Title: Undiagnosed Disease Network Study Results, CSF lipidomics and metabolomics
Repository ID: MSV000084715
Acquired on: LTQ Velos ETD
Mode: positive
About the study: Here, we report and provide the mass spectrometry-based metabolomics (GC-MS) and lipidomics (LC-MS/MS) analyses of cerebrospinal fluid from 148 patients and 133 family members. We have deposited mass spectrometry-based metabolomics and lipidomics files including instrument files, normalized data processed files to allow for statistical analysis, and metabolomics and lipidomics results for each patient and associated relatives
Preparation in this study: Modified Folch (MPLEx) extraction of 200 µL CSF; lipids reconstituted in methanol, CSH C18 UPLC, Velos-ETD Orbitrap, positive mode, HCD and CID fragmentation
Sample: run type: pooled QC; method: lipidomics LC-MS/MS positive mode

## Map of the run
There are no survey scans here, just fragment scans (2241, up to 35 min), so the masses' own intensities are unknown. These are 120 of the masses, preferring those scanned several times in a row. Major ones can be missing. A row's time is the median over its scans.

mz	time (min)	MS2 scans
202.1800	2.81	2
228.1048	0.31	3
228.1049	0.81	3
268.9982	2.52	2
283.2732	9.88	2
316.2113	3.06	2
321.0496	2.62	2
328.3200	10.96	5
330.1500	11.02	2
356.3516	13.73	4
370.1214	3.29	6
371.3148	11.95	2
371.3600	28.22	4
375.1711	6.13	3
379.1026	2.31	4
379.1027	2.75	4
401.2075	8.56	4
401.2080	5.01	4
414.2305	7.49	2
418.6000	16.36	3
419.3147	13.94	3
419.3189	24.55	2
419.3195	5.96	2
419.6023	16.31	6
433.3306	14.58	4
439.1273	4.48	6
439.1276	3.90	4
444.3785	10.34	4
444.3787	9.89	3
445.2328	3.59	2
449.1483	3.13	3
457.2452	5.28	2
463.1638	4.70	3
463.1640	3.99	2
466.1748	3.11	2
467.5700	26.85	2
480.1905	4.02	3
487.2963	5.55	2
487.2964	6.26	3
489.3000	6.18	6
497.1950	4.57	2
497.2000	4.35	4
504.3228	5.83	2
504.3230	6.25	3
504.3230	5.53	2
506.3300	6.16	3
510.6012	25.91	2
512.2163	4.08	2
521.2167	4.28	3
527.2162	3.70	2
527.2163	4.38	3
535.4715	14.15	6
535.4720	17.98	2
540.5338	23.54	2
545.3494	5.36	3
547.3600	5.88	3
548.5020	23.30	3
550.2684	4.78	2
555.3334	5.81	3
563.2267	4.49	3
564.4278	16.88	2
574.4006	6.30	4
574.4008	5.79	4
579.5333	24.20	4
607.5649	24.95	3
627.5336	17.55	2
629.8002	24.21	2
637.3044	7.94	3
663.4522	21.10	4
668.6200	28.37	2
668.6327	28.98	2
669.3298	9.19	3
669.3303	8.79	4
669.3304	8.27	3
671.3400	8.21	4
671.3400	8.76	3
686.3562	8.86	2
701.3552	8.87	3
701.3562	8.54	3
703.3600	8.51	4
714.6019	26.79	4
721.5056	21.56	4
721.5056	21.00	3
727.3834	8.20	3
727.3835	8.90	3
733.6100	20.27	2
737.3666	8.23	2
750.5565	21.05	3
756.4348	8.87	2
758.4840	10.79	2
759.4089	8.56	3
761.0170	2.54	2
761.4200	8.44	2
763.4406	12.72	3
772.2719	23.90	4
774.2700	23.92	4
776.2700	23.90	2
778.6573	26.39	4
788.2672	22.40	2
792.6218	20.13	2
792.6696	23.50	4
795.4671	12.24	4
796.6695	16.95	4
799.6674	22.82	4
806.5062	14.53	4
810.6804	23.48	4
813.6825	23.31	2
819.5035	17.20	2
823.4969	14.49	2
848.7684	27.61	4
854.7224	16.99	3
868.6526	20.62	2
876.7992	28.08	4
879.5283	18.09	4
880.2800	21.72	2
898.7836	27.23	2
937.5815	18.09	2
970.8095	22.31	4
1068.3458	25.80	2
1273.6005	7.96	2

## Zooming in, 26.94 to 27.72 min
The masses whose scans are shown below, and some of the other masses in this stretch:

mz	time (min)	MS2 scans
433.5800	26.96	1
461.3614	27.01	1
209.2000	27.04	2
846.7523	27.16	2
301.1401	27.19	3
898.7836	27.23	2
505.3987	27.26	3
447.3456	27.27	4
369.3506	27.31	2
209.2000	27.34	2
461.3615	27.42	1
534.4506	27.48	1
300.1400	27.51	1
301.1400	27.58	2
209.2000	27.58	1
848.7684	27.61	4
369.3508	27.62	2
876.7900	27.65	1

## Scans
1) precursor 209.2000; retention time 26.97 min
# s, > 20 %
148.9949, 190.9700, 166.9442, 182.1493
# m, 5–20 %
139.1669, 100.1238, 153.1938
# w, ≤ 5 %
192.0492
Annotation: Tentative composition C13H25N2+. This scan alone may not settle the call. Much of the strong signal is not assigned to this ion.

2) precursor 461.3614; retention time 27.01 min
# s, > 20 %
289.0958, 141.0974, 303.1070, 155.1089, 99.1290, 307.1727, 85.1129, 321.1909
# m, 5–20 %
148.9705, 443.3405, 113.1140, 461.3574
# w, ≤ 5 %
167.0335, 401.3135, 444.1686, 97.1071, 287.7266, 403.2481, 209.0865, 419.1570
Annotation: Tentative composition C29H49O4+. This scan alone may not settle the call. Much of the strong signal is not assigned to this ion.

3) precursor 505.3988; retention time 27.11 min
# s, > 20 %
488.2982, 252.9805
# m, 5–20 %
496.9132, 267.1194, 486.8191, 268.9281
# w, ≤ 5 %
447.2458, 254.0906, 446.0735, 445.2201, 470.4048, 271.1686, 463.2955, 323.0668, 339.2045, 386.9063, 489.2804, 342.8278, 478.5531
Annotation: Tentative composition C30H53N2O4+. This scan alone may not settle the call. Much of the strong signal is not assigned to this ion.

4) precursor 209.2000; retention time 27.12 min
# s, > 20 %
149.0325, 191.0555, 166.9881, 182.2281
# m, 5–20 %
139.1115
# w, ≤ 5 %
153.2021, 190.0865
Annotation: Tentative composition C13H25N2+. This scan alone may not settle the call. Much of the strong signal is not assigned to this ion.

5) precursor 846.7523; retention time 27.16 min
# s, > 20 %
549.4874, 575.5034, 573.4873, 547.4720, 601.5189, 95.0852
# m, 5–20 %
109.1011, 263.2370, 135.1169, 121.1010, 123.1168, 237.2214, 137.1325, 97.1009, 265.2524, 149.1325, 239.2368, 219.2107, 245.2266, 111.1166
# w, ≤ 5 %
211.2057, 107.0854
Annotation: [M+NH4]+ of TG 50:3, C53H96O6 (rule-based lipid annotation). Sum composition; the individual chains are not resolved.
Peak formulas, by exact mass:
95.0852 = C7H11+
97.1009 = C7H13+
107.0854 = C8H11+
109.1011 = C8H13+
111.1166 = C8H15+
121.1010 = C9H13+
123.1168 = C9H15+
135.1169 = C10H15+
137.1325 = C10H17+
149.1325 = C11H17+
211.2057 = C14H27O+
219.2107 = C16H27+
237.2214 = C16H29O+
239.2368 = C16H31O+
245.2266 = C18H29+
263.2370 = C18H31O+
265.2524 = C18H33O+
547.4720 = C35H63O4+
549.4874 = C35H65O4+
573.4873 = C37H65O4+
575.5034 = C37H67O4+
601.5189 = C39H69O4+

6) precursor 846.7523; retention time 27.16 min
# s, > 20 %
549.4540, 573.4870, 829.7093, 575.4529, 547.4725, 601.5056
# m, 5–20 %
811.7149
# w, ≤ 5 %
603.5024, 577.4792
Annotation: Ion formula C53H100NO6+; adduct and structure open. (p = 0.97). Class: Glycerolipids.
Peak formulas, by exact mass:
547.4725 = C35H63O4+
573.4870 = C37H65O4+
575.4529 = C35H61NO5+•
601.5056 = C38H67NO4+•
811.7149 = C53H95O5+ (H2O + NH3 lost)

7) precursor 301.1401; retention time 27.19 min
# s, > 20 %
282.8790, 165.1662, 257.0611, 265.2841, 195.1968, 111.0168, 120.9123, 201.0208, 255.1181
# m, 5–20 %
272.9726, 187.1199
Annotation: Tentative composition C16H22NaO4+. This scan alone may not settle the call.

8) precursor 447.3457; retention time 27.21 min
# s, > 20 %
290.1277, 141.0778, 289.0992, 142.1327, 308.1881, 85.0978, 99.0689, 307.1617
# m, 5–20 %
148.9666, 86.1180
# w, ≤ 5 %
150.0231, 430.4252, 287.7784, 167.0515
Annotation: Tentative composition C28H47O4+. This scan alone may not settle the call. Much of the strong signal is not assigned to this ion.

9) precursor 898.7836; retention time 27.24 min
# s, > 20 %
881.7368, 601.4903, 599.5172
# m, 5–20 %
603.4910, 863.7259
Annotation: Tentative composition C57H104NO6+. This scan alone may not settle the call. Much of the strong signal is not assigned to this ion.

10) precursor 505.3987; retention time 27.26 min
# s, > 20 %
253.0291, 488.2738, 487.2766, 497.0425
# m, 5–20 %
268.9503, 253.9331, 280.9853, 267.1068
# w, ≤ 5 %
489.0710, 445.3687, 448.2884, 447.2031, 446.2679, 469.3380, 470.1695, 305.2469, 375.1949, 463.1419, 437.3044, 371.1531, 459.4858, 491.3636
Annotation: Tentative composition C30H53N2O4+. This scan alone may not settle the call.

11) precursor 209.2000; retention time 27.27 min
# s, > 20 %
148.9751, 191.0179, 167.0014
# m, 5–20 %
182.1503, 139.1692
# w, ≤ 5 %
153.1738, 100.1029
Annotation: Tentative composition C13H25N2+. This scan alone may not settle the call. Much of the strong signal is not assigned to this ion.

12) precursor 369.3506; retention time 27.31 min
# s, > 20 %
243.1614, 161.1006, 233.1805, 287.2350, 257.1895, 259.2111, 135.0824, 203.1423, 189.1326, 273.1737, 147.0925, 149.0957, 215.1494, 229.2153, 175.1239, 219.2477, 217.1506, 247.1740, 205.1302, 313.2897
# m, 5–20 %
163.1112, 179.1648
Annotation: Ion formula C27H45+; adduct and structure open. This scan alone may not settle the call. Much of the strong signal is not assigned to this ion.

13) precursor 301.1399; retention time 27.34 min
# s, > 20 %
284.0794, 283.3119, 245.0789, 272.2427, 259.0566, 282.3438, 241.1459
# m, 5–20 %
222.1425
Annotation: Tentative composition C16H22NaO4+. This scan alone may not settle the call.

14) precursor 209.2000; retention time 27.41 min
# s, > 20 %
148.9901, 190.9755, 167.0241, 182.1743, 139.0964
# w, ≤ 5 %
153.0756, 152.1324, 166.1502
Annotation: Tentative composition C13H25N2+. This scan alone may not settle the call. Much of the strong signal is not assigned to this ion.

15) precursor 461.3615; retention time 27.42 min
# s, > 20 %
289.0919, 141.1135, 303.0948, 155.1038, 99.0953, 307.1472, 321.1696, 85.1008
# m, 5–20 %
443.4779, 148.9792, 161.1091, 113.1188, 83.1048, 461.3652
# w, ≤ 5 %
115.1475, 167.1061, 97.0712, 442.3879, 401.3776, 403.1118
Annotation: Ion formula C29H49O4+; adduct and structure open. This scan alone may not settle the call. Much of the strong signal is not assigned to this ion.

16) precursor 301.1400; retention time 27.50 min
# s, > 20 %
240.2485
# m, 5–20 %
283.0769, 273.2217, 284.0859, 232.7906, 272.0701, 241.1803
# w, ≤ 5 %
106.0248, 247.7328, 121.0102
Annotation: Tentative composition C16H22NaO4+. This scan alone may not settle the call.

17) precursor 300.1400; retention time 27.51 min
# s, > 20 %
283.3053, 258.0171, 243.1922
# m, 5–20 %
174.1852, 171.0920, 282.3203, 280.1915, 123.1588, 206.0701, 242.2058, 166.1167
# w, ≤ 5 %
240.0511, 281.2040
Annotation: Not annotated.

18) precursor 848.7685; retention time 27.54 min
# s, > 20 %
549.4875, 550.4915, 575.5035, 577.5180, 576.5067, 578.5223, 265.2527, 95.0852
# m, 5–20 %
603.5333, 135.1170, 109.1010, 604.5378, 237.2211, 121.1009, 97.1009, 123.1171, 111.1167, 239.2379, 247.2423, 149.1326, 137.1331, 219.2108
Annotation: [M+NH4]+ of TG 50:2, C53H98O6 (rule-based lipid annotation). Only the total of carbons and double bonds is known.
Peak formulas, by exact mass:
95.0852 = C7H11+
97.1009 = C7H13+
109.1010 = C8H13+
111.1167 = C8H15+
121.1009 = C9H13+
123.1171 = C9H15+
135.1170 = C10H15+
137.1331 = C10H17+
149.1326 = C11H17+
219.2108 = C16H27+
237.2211 = C16H29O+
239.2379 = C16H31O+
247.2423 = C18H31+
265.2527 = C18H33O+
549.4875 = C35H65O4+
575.5035 = C37H67O4+
577.5180 = C37H69O4+
603.5333 = C39H71O4+

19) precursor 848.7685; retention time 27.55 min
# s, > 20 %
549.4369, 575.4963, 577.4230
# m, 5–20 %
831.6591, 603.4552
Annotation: Tentative composition C53H102NO6+.

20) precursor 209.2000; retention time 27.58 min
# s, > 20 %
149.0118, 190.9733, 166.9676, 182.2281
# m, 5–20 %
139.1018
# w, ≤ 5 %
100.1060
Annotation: Tentative composition C13H25N2+. This scan alone may not settle the call. Much of the strong signal is not assigned to this ion.

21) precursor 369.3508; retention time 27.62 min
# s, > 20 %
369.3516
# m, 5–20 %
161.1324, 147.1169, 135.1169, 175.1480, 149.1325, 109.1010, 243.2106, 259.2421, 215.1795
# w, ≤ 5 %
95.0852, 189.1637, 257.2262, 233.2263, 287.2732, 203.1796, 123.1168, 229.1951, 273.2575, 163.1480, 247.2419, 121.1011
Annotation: Ion formula C27H45+; adduct and structure open. (p = 1.00).
Peak formulas, by exact mass:
95.0852 = C7H11+
109.1010 = C8H13+
121.1011 = C9H13+
123.1168 = C9H15+
135.1169 = C10H15+
147.1169 = C11H15+
149.1325 = C11H17+
161.1324 = C12H17+
163.1480 = C12H19+
175.1480 = C13H19+ (C14H26 lost)
189.1637 = C14H21+ (C13H24 lost)
203.1796 = C15H23+ (C12H22 lost)
215.1795 = C16H23+ (C11H22 lost)
229.1951 = C17H25+ (C10H20 lost)
233.2263 = C17H29+ (C10H16 lost)
243.2106 = C18H27+ (C9H18 lost)
247.2419 = C18H31+ (C9H14 lost)
257.2262 = C19H29+ (C8H16 lost)
259.2421 = C19H31+ (C8H14 lost)
273.2575 = C20H33+ (C7H12 lost)
287.2732 = C21H35+ (C6H10 lost)
369.3516 = C27H45+ precursor

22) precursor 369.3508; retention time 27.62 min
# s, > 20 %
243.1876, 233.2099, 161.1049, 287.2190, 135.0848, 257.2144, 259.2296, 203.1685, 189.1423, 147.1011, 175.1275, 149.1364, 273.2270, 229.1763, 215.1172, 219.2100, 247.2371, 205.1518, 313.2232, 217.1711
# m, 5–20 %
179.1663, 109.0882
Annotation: Ion formula C27H45+; adduct and structure open. This scan alone may not settle the call. Much of the strong signal is not assigned to this ion.

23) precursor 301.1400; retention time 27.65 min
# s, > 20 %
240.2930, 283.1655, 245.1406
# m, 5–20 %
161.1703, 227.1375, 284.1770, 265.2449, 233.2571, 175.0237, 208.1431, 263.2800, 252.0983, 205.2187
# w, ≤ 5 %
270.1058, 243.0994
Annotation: Tentative composition C16H22NaO4+. This scan alone may not settle the call.

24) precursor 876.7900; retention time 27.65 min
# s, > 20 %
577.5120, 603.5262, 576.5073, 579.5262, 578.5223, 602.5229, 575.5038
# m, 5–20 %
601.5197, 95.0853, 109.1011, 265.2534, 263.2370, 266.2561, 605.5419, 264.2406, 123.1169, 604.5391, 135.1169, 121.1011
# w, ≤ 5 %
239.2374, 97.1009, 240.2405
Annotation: Ion formula C55H104NO6+; adduct and structure open. The selected precursor is its M+2 isotope peak.

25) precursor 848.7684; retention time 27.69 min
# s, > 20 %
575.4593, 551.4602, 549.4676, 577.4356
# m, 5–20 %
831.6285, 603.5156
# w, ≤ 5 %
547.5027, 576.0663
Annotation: Tentative composition C53H102NO6+. Much of the strong signal is not assigned to this ion.

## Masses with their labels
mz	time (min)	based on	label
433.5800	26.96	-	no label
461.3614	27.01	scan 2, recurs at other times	tentatively C29H49O4+ (the spectrum may be mixed) (perhaps background, or a peak's tail)
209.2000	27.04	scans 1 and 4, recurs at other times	tentatively C13H25N2+ (the spectrum may be mixed) (perhaps background, or a peak's tail)
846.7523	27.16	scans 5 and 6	TG 50:3, C53H96O6 [M+NH4]+
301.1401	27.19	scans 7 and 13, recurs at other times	tentatively C16H22NaO4+ (perhaps background, or a peak's tail)
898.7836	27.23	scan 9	tentatively C57H104NO6+ (the spectrum may be mixed)
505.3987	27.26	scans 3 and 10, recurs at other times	tentatively C30H53N2O4+ (the spectrum may be mixed) (perhaps background, or a peak's tail)
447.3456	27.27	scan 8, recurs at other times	tentatively C28H47O4+ (the spectrum may be mixed) (perhaps background, or a peak's tail)
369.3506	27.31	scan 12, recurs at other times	probably C27H45+ (the spectrum may be mixed) (perhaps background, or a peak's tail)
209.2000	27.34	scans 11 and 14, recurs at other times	tentatively C13H25N2+ (the spectrum may be mixed) (perhaps background, or a peak's tail)
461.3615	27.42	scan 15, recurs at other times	probably C29H49O4+ (the spectrum may be mixed) (perhaps background, or a peak's tail)
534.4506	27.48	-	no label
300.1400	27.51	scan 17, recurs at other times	no label (perhaps background, or a peak's tail)
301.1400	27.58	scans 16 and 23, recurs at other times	tentatively C16H22NaO4+ (perhaps background, or a peak's tail)
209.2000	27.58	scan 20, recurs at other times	tentatively C13H25N2+ (the spectrum may be mixed) (perhaps background, or a peak's tail)
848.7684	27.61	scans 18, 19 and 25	TG 50:2, C53H98O6 [M+NH4]+
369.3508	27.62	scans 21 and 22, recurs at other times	C27H45+ (perhaps background, or a peak's tail)
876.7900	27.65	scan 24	perhaps an isotope peak of C55H104NO6+